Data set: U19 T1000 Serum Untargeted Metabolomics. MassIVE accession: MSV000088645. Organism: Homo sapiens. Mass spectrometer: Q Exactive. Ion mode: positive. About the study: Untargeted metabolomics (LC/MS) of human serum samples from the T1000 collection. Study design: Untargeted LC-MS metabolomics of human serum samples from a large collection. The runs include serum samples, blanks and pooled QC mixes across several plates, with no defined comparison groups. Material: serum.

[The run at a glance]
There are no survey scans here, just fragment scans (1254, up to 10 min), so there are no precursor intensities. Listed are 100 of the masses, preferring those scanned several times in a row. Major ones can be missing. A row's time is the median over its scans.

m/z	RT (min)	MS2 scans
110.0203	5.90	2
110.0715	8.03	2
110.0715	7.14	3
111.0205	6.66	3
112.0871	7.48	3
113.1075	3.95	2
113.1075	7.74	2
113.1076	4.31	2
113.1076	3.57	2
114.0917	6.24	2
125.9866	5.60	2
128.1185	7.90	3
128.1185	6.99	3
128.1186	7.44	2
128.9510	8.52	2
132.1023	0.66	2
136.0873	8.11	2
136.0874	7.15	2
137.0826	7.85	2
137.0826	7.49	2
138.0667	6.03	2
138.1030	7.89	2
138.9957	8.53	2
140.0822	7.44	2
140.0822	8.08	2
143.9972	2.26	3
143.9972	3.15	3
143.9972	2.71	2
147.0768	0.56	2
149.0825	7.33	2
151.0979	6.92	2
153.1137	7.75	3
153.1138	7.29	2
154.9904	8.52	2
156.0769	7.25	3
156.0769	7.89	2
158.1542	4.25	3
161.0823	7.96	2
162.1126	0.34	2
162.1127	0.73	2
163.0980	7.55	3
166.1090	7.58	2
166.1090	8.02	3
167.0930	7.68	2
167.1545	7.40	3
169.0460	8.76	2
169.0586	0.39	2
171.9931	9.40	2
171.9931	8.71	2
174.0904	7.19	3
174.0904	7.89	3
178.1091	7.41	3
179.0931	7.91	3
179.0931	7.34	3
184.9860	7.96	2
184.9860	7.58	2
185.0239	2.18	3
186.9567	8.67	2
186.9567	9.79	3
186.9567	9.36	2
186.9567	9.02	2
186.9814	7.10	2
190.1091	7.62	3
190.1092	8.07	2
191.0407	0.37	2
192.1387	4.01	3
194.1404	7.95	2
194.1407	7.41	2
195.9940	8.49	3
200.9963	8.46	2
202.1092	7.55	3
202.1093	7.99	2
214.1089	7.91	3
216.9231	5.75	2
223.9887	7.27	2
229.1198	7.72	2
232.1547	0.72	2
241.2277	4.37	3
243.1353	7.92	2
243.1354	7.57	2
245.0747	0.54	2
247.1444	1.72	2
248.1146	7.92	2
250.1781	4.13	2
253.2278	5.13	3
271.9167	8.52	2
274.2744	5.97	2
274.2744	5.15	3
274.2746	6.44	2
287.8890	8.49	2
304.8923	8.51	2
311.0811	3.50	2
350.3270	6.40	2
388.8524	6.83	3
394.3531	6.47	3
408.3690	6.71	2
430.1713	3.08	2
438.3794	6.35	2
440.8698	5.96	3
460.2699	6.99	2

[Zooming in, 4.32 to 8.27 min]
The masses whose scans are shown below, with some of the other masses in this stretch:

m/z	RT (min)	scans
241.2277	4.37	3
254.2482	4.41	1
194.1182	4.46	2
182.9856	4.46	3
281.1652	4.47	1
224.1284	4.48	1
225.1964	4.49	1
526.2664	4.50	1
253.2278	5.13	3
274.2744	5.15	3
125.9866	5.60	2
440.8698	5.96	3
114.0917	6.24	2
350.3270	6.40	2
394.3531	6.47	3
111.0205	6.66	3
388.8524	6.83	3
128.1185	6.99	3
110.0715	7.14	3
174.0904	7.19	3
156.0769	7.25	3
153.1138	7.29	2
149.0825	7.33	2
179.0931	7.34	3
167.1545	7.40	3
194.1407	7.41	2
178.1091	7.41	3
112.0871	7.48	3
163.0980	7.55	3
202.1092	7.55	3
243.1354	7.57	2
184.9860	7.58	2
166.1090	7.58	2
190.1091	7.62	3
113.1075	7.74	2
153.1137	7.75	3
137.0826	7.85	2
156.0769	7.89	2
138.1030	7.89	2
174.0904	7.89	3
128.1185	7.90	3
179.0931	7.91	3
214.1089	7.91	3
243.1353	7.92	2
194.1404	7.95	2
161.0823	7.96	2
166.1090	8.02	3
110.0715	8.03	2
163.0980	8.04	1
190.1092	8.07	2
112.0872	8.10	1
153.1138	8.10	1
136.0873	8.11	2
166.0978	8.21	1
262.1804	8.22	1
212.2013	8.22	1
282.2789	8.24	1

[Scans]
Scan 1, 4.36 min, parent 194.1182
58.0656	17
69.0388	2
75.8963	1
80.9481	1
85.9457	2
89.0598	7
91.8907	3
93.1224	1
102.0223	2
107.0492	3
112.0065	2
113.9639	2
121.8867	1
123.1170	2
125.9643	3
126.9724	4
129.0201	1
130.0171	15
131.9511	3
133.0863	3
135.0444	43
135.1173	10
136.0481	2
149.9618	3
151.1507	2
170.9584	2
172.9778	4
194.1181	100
Ion formula probably C11H16NO2+.
Chance of each structure:
  (3-carboxyphenyl)methyl-trimethylazanium, C[N+](C)(C)Cc1cccc(C(=O)O)c1 as [M]+, p=34%
  (4-carboxyphenyl)methyl-trimethylazanium, C[N+](C)(C)Cc1ccc(C(=O)O)cc1 as [M]+, p=12%
  1,3-Benzodioxolylbutanamine, CCC(N)Cc1ccc2c(c1)OCO2 as [M+H]+, p=5%
  not listed, p=49%
Annotated peaks:
  58.0656 C3H8N+
  107.0492 C7H7O+ loss of C4H9NO
  123.1170 C9H15+ loss of C2HNO2
  135.0444 C8H7O2+ loss of C3H9N
  135.1173 C10H15+ loss of CHNO2
  194.1181 C11H16NO2+ (precursor)

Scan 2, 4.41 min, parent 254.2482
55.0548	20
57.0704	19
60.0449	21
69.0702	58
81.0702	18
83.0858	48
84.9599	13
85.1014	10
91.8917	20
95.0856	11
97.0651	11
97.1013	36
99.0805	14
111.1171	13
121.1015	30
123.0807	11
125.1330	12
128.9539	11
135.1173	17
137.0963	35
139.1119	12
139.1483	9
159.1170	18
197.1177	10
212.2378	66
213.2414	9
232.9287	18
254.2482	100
Ion C16H32NO+, likely [M+H]+ of C16H31NO; structure open.
Chance of each structure for C16H31NO [M+H]+:
  N-[(E)-tetradec-2-enyl]acetamide, CCCCCCCCCCCC=CCNC(C)=O, p=22%
  not listed, p=78%
Annotated peaks:
  55.0548 C4H7+
  57.0704 C4H9+
  60.0449 C2H6NO+
  69.0702 C5H9+
  81.0702 C6H9+
  83.0858 C6H11+
  85.1014 C6H13+
  95.0856 C7H11+
  97.0651 C6H9O+
  97.1013 C7H13+
  99.0805 C6H11O+
  111.1171 C8H15+
  121.1015 C9H13+
  123.0807 C8H11O+
  125.1330 C9H17+
  135.1173 C10H15+
  137.0963 C9H13O+
  139.1119 C9H15O+
  139.1483 C10H19+
  212.2378 C14H30N+ loss of C2H2O
  254.2482 C16H32NO+ (precursor)

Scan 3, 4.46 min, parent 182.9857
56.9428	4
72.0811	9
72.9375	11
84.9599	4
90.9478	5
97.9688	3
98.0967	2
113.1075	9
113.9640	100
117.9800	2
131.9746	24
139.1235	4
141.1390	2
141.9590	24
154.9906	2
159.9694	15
Likely inorganic or metal-containing ion.

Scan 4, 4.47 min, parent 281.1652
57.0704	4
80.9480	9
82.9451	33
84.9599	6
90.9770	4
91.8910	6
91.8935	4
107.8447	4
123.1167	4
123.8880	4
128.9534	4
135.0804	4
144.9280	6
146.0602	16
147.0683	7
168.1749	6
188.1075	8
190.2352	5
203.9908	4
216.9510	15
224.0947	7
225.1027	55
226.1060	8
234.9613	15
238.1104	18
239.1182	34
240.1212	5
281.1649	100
Ion formula probably C18H21N2O+.
Annotated peaks:
  57.0704 C4H9+
  123.1167 C9H15+
  135.0804 C9H11O+
  146.0602 C9H8NO+
  147.0683 C9H9NO+•
  188.1075 C12H14NO+ loss of C6H7N
  224.0947 C14H12N2O+•
  225.1027 C14H13N2O+ loss of C4H8
  238.1104 C15H14N2O+•
  239.1182 C15H15N2O+ loss of C3H6
  281.1649 C18H21N2O+ (precursor)

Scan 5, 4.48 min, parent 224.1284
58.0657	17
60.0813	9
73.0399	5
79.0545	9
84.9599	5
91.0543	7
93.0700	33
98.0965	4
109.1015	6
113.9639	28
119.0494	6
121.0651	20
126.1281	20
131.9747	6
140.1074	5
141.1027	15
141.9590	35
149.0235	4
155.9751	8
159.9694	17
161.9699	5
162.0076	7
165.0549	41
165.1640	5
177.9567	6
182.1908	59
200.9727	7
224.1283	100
Composition C12H18NO3+; not identified further.

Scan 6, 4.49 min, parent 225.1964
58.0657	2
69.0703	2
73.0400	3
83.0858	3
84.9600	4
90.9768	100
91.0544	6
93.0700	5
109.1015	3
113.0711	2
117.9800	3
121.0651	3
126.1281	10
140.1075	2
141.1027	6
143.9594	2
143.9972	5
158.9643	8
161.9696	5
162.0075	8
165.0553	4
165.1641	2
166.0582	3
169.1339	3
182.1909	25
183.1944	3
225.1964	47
Composition C13H25N2O+; not identified further. This scan alone may not settle the call. Some main peaks are unassigned, so the spectrum may be mixed.

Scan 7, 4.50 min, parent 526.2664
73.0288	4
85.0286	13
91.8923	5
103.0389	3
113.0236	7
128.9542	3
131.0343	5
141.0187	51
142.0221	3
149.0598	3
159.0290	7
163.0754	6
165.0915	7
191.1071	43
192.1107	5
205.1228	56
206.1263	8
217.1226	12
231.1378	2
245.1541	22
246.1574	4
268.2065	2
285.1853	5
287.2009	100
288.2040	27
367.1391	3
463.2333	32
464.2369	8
Ion C26H40NO10+, likely [M+NH4]+ of C26H36O10; structure open. Likely class: Prenol lipids.
Annotated peaks:
  73.0288 C3H5O2+
  85.0286 C4H5O2+
  113.0236 C5H5O3+
  131.0343 C5H7O4+
  141.0187 C6H5O4+
  159.0290 C6H7O5+
  163.0754 C10H11O2+
  165.0915 C10H13O2+
  191.1071 C12H15O2+
  205.1228 C13H17O2+
  217.1226 C14H17O2+
  245.1541 C16H21O2+
  285.1853 C19H25O2+
  287.2009 C19H27O2+
  463.2333 C25H35O8+ loss of CH5NO2

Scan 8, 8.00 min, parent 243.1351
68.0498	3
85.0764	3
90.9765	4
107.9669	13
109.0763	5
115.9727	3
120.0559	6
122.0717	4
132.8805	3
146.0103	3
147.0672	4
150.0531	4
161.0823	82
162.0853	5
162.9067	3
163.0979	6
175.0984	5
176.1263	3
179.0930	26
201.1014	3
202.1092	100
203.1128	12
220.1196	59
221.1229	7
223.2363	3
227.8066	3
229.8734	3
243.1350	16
Composition C12H15N6+; not identified further. Another ion of the same compound would help confirm this.
Annotated peaks:
  109.0763 C6H9N2+
  120.0559 C6H6N3+
  161.0823 C8H9N4+ loss of C4H6N2
  163.0979 C8H11N4+ loss of C4H4N2
  175.0984 C9H11N4+ loss of C3H4N2
  202.1092 C10H12N5+ loss of C2H3N
  243.1350 C12H15N6+ (precursor)

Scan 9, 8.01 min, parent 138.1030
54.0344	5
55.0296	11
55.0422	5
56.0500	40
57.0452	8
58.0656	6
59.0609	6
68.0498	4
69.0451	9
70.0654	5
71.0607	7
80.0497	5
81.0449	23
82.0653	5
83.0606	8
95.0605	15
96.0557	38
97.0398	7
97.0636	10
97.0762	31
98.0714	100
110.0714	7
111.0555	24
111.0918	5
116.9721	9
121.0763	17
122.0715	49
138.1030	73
Composition C7H12N3+; not identified further.
Annotated peaks:
  54.0344 C3H4N+ loss of C4H8N2
  55.0296 C2H3N2+ loss of C5H9N
  56.0500 C3H6N+ loss of C4H6N2
  57.0452 C2H5N2+ loss of C5H7N
  58.0656 C3H8N+ loss of C4H4N2
  59.0609 C2H7N2+ loss of C5H5N
  68.0498 C4H6N+ loss of C3H6N2
  69.0451 C3H5N2+ loss of C4H7N
  70.0654 C4H8N+ loss of C3H4N2
  71.0607 C3H7N2+ loss of C4H5N
  80.0497 C5H6N+ loss of C2H6N2
  81.0449 C4H5N2+ loss of C3H7N
  82.0653 C5H8N+ loss of C2H4N2
  83.0606 C4H7N2+ loss of C3H5N
  95.0605 C5H7N2+ loss of C2H5N
  96.0557 C4H6N3+ loss of C3H6
  97.0762 C5H9N2+ loss of C2H3N
  98.0714 C4H8N3+ loss of C3H4
  110.0714 C5H8N3+ loss of C2H4
  111.0918 C6H11N2+ loss of HCN
  121.0763 C7H9N2+ loss of NH3
  122.0715 C6H8N3+ loss of CH4
  138.1030 C7H12N3+ (precursor)

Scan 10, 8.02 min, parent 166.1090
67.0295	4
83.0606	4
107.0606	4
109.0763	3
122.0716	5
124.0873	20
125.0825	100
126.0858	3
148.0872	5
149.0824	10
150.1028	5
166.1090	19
Composition C7H12N5+; not identified further.
Annotated peaks:
  67.0295 C3H3N2+ loss of C4H9N3
  107.0606 C6H7N2+ loss of CH5N3
  122.0716 C6H8N3+ loss of CH4N2
  124.0873 C6H10N3+ loss of CH2N2
  125.0825 C5H9N4+ loss of C2H3N
  149.0824 C7H9N4+ loss of NH3
  166.1090 C7H12N5+ (precursor)

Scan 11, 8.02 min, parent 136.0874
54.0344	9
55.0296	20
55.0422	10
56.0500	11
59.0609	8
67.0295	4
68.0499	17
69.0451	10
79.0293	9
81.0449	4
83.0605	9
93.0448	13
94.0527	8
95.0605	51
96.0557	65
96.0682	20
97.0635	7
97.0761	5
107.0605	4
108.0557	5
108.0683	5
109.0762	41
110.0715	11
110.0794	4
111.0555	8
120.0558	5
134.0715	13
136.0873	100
Composition C7H10N3+; not identified further.
Annotated peaks:
  54.0344 C3H4N+ loss of C4H6N2
  55.0296 C2H3N2+ loss of C5H7N
  56.0500 C3H6N+ loss of C4H4N2
  59.0609 C2H7N2+ loss of C5H3N
  67.0295 C3H3N2+ loss of C4H7N
  68.0499 C4H6N+ loss of C3H4N2
  69.0451 C3H5N2+ loss of C4H5N
  79.0293 C4H3N2+ loss of C3H7N
  81.0449 C4H5N2+ loss of C3H5N
  83.0605 C4H7N2+ loss of C3H3N
  93.0448 C5H5N2+ loss of C2H5N
  94.0527 C5H6N2+•
  95.0605 C5H7N2+ loss of C2H3N
  96.0557 C4H6N3+ loss of C3H4
  97.0761 C5H9N2+ loss of C2HN
  107.0605 C6H7N2+ loss of CH3N
  108.0557 C5H6N3+ loss of C2H4
  109.0762 C6H9N2+ loss of HCN
  110.0715 C5H8N3+ loss of C2H2
  120.0558 C6H6N3+ loss of CH4
  136.0873 C7H10N3+ (precursor)

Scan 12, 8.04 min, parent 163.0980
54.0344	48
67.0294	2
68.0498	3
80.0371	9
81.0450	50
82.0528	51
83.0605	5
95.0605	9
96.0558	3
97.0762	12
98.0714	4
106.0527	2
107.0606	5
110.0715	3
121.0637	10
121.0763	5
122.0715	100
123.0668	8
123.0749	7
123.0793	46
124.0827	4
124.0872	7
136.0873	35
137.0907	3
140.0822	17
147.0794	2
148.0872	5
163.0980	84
Composition C8H11N4+; not identified further.
Annotated peaks:
  54.0344 C3H4N+
  81.0450 C4H5N2+ loss of C4H6N2
  83.0605 C4H7N2+ loss of C4H4N2
  95.0605 C5H7N2+ loss of C3H4N2
  97.0762 C5H9N2+ loss of C3H2N2
  98.0714 C4H8N3+ loss of C4H3N
  107.0606 C6H7N2+ loss of C2H4N2
  121.0763 C7H9N2+ loss of CH2N2
  122.0715 C6H8N3+ loss of C2H3N
  123.0668 C5H7N4+ loss of C3H4
  123.0793 C6H9N3+•
  124.0872 C6H10N3+ loss of C2HN
  136.0873 C7H10N3+ loss of HCN
  163.0980 C8H11N4+ (precursor)

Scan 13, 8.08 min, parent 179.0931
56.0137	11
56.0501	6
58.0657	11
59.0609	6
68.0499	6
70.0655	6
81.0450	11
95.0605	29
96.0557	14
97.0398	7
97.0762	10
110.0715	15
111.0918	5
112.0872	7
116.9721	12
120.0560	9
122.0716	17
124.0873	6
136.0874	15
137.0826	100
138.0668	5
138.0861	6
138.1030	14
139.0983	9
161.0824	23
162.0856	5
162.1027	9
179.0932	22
Composition C8H11N4O+; not identified further.
Annotated peaks:
  56.0137 C2H2NO+
  56.0501 C3H6N+
  58.0657 C3H8N+
  59.0609 C2H7N2+
  68.0499 C4H6N+
  70.0655 C4H8N+
  81.0450 C4H5N2+ loss of C4H6N2O
  95.0605 C5H7N2+ loss of C3H4N2O
  96.0557 C4H6N3+ loss of C4H5NO
  97.0398 C4H5N2O+ loss of C4H6N2
  97.0762 C5H9N2+ loss of C3H2N2O
  110.0715 C5H8N3+ loss of C3H3NO
  111.0918 C6H11N2+ loss of C2N2O
  112.0872 C5H10N3+ loss of C3HNO
  120.0560 C6H6N3+ loss of C2H5NO
  122.0716 C6H8N3+ loss of C2H3NO
  124.0873 C6H10N3+ loss of C2HNO
  136.0874 C7H10N3+ loss of HNCO
  137.0826 C6H9N4+ loss of C2H2O
  138.0668 C6H8N3O+ loss of C2H3N
  161.0824 C8H9N4+ loss of H2O
  179.0932 C8H11N4O+ (precursor)

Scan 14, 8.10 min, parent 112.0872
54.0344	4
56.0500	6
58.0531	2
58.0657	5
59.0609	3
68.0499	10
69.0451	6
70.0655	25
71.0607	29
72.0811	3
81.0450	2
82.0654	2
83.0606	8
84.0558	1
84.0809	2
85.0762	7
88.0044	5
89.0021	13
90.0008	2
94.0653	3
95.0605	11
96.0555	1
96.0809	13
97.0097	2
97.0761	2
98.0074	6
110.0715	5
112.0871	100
Composition C5H10N3+; not identified further.
Annotated peaks:
  54.0344 C3H4N+ loss of C2H6N2
  56.0500 C3H6N+ loss of C2H4N2
  58.0657 C3H8N+ loss of C2H2N2
  59.0609 C2H7N2+ loss of C3H3N
  68.0499 C4H6N+ loss of CH4N2
  69.0451 C3H5N2+ loss of C2H5N
  70.0655 C4H8N+ loss of CH2N2
  71.0607 C3H7N2+ loss of C2H3N
  72.0811 C4H10N+ loss of CN2
  81.0450 C4H5N2+ loss of CH5N
  83.0606 C4H7N2+ loss of CH3N
  84.0558 C3H6N3+ loss of C2H4
  85.0762 C4H9N2+ loss of HCN
  95.0605 C5H7N2+ loss of NH3
  112.0871 C5H10N3+ (precursor)

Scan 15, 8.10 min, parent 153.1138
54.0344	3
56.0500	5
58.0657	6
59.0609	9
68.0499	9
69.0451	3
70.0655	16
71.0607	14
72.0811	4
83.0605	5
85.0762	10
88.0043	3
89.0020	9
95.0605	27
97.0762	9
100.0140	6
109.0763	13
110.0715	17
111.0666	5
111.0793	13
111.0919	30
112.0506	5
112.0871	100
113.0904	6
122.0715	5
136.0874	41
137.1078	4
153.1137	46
Composition C7H13N4+; not identified further.
Annotated peaks:
  56.0500 C3H6N+ loss of C4H7N3
  58.0657 C3H8N+ loss of C4H5N3
  59.0609 C2H7N2+ loss of C5H6N2
  68.0499 C4H6N+ loss of C3H7N3
  70.0655 C4H8N+ loss of C3H5N3
  71.0607 C3H7N2+ loss of C4H6N2
  72.0811 C4H10N+ loss of C3H3N3
  83.0605 C4H7N2+ loss of C3H6N2
  85.0762 C4H9N2+ loss of C3H4N2
  95.0605 C5H7N2+ loss of C2H6N2
  97.0762 C5H9N2+ loss of C2H4N2
  109.0763 C6H9N2+ loss of CH4N2
  110.0715 C5H8N3+ loss of C2H5N
  111.0666 C4H7N4+ loss of C3H6
  111.0919 C6H11N2+ loss of CH2N2
  112.0871 C5H10N3+ loss of C2H3N
  122.0715 C6H8N3+ loss of CH5N
  136.0874 C7H10N3+ loss of NH3
  153.1137 C7H13N4+ (precursor)

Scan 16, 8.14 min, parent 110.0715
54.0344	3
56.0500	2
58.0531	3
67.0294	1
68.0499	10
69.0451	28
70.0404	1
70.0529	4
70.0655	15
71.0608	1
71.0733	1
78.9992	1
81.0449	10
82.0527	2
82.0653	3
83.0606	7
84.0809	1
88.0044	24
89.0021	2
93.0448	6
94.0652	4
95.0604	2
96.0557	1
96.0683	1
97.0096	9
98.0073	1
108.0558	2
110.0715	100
Composition C5H8N3+; not identified further.
Annotated peaks:
  54.0344 C3H4N+ loss of C2H4N2
  56.0500 C3H6N+ loss of C2H2N2
  68.0499 C4H6N+ loss of CH2N2
  69.0451 C3H5N2+ loss of C2H3N
  70.0655 C4H8N+ loss of CN2
  71.0608 C3H7N2+ loss of C2HN
  81.0449 C4H5N2+ loss of CH3N
  83.0606 C4H7N2+ loss of HCN
  93.0448 C5H5N2+ loss of NH3
  96.0557 C4H6N3+ loss of CH2
  110.0715 C5H8N3+ (precursor)

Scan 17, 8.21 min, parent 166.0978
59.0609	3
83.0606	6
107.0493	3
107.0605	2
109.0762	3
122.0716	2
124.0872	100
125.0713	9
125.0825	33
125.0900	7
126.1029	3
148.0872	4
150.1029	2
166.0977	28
Ion C8H12N3O+, likely [M+H]+ of C8H11N3O; structure open.
Chance of each structure for C8H11N3O [M+H]+:
  N-(2,5-dimethylpyrimidin-4-yl)acetamide, CC(=O)Nc1nc(C)ncc1C (in silico), p=9%
  CC(=O)Nc1cnc(C)nc1C (in silico), p=4%
  CC(=O)Nc1nc(C)cnc1C (in silico), p=4%
  not listed, p=83%
Annotated peaks:
  83.0606 C4H7N2+ loss of C4H5NO
  124.0872 C6H10N3+ loss of C2H2O
  125.0713 C6H9N2O+ loss of C2H3N
  166.0977 C8H12N3O+ (precursor)

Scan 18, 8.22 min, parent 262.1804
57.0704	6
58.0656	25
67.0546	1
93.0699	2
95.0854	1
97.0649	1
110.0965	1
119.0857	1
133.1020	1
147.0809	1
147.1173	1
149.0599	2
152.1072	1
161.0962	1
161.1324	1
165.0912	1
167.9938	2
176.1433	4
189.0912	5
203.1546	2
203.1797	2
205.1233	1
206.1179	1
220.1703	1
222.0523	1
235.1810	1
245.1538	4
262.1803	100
Composition C16H24NO2+; not identified further.
Annotated peaks:
  57.0704 C4H9+
  58.0656 C3H8N+
  93.0699 C7H9+
  95.0854 C7H11+
  119.0857 C9H11+
  133.1020 C10H13+
  147.0809 C10H11O+
  147.1173 C11H15+
  149.0599 C9H9O2+
  152.1072 C9H14NO+
  161.0962 C11H13O+
  176.1433 C12H18N+ loss of C4H6O2
  189.0912 C12H13O2+ loss of C4H11N
  203.1797 C15H23+ loss of CHNO2
  205.1233 C13H17O2+ loss of C3H7N
  206.1179 C12H16NO2+ loss of C4H8
  245.1538 C16H21O2+ loss of NH3
  262.1803 C16H24NO2+ (precursor)

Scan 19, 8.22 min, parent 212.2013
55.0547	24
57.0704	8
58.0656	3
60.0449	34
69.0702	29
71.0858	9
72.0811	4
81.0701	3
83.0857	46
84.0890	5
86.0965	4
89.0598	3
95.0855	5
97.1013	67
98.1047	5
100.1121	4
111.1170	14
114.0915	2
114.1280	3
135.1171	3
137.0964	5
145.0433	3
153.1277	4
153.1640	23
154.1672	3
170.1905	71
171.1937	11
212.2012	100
Composition C13H26NO+; not identified further.
Annotated peaks:
  55.0547 C4H7+
  57.0704 C4H9+
  58.0656 C3H8N+
  60.0449 C2H6NO+
  69.0702 C5H9+
  71.0858 C5H11+
  72.0811 C4H10N+
  81.0701 C6H9+
  83.0857 C6H11+
  86.0965 C5H12N+
  95.0855 C7H11+
  97.1013 C7H13+
  100.1121 C6H14N+
  111.1170 C8H15+
  135.1171 C10H15+
  153.1277 C10H17O+ loss of C3H9N
  153.1640 C11H21+ loss of C2H5NO
  170.1905 C11H24N+ loss of C2H2O
  212.2012 C13H26NO+ (precursor)

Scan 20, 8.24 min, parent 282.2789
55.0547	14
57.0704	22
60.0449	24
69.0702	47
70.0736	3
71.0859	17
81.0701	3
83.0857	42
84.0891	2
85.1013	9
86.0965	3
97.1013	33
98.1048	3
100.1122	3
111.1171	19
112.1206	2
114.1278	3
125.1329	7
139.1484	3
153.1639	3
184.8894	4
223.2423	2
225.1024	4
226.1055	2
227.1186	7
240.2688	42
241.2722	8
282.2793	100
Composition C18H36NO+; not identified further.
Chance of each structure:
  N-[(E)-hexadec-2-enyl]acetamide, CCCCCCCCCCCCCC=CCNC(C)=O as [M+H]+, p=44%
  N-[(2S,3R)-3-hydroxyhexadecan-2-yl]acetamide, CCCCCCCCCCCCCC(O)C(C)NC(C)=O as [M+H-H2O]+, p=8%
  not listed, p=48%
Annotated peaks:
  55.0547 C4H7+
  57.0704 C4H9+
  60.0449 C2H6NO+
  69.0702 C5H9+
  71.0859 C5H11+
  81.0701 C6H9+
  83.0857 C6H11+
  85.1013 C6H13+
  86.0965 C5H12N+
  97.1013 C7H13+
  100.1122 C6H14N+
  111.1171 C8H15+
  114.1278 C7H16N+
  125.1329 C9H17+
  139.1484 C10H19+
  153.1639 C11H21+
  223.2423 C16H31+ loss of C2H5NO
  240.2688 C16H34N+ loss of C2H2O
  282.2793 C18H36NO+ (precursor)

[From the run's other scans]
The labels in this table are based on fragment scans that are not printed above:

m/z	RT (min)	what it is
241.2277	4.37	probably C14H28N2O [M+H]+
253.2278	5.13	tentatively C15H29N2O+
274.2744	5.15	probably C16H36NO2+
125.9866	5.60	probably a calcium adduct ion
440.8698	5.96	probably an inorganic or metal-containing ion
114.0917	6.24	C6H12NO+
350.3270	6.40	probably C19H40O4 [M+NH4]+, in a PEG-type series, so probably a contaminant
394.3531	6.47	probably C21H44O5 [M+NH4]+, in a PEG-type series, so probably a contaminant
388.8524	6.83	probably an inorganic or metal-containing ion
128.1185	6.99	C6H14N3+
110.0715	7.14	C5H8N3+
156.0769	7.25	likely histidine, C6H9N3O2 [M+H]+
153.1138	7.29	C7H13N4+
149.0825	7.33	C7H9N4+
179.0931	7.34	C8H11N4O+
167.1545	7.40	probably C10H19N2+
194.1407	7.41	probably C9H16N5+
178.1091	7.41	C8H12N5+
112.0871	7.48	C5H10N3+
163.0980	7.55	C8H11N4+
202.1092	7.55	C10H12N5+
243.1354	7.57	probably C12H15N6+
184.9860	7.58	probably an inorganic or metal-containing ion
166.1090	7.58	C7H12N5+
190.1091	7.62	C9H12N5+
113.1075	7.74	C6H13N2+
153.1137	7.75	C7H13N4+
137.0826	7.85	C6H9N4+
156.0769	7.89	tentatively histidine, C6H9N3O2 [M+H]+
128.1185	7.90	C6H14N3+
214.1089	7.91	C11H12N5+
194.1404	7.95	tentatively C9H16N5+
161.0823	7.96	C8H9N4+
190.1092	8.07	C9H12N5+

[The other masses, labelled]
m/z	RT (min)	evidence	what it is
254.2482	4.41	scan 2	probably C16H31NO [M+H]+
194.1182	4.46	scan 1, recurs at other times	tentatively C11H16NO2+ (perhaps background, or a peak's tail)
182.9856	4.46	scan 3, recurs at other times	probably an inorganic or metal-containing ion (perhaps background, or a peak's tail)
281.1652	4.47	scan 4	tentatively C18H21N2O+
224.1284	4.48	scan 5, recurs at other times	probably C12H18NO3+ (perhaps background, or a peak's tail)
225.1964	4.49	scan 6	probably C13H25N2O+ (the spectrum may be mixed)
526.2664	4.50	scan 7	probably C26H36O10 [M+NH4]+
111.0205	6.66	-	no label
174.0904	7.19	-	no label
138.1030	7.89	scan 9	C7H12N3+
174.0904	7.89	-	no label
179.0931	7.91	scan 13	C8H11N4O+
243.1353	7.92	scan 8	probably C12H15N6+
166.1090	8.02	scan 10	C7H12N5+
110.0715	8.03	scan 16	C5H8N3+
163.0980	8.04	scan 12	C8H11N4+
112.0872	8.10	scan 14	C5H10N3+
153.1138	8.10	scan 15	C7H13N4+
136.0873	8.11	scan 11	C7H10N3+
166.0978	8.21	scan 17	probably C8H11N3O [M+H]+
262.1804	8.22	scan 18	C16H24NO2+
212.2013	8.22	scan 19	C13H26NO+
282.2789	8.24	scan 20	C18H36NO+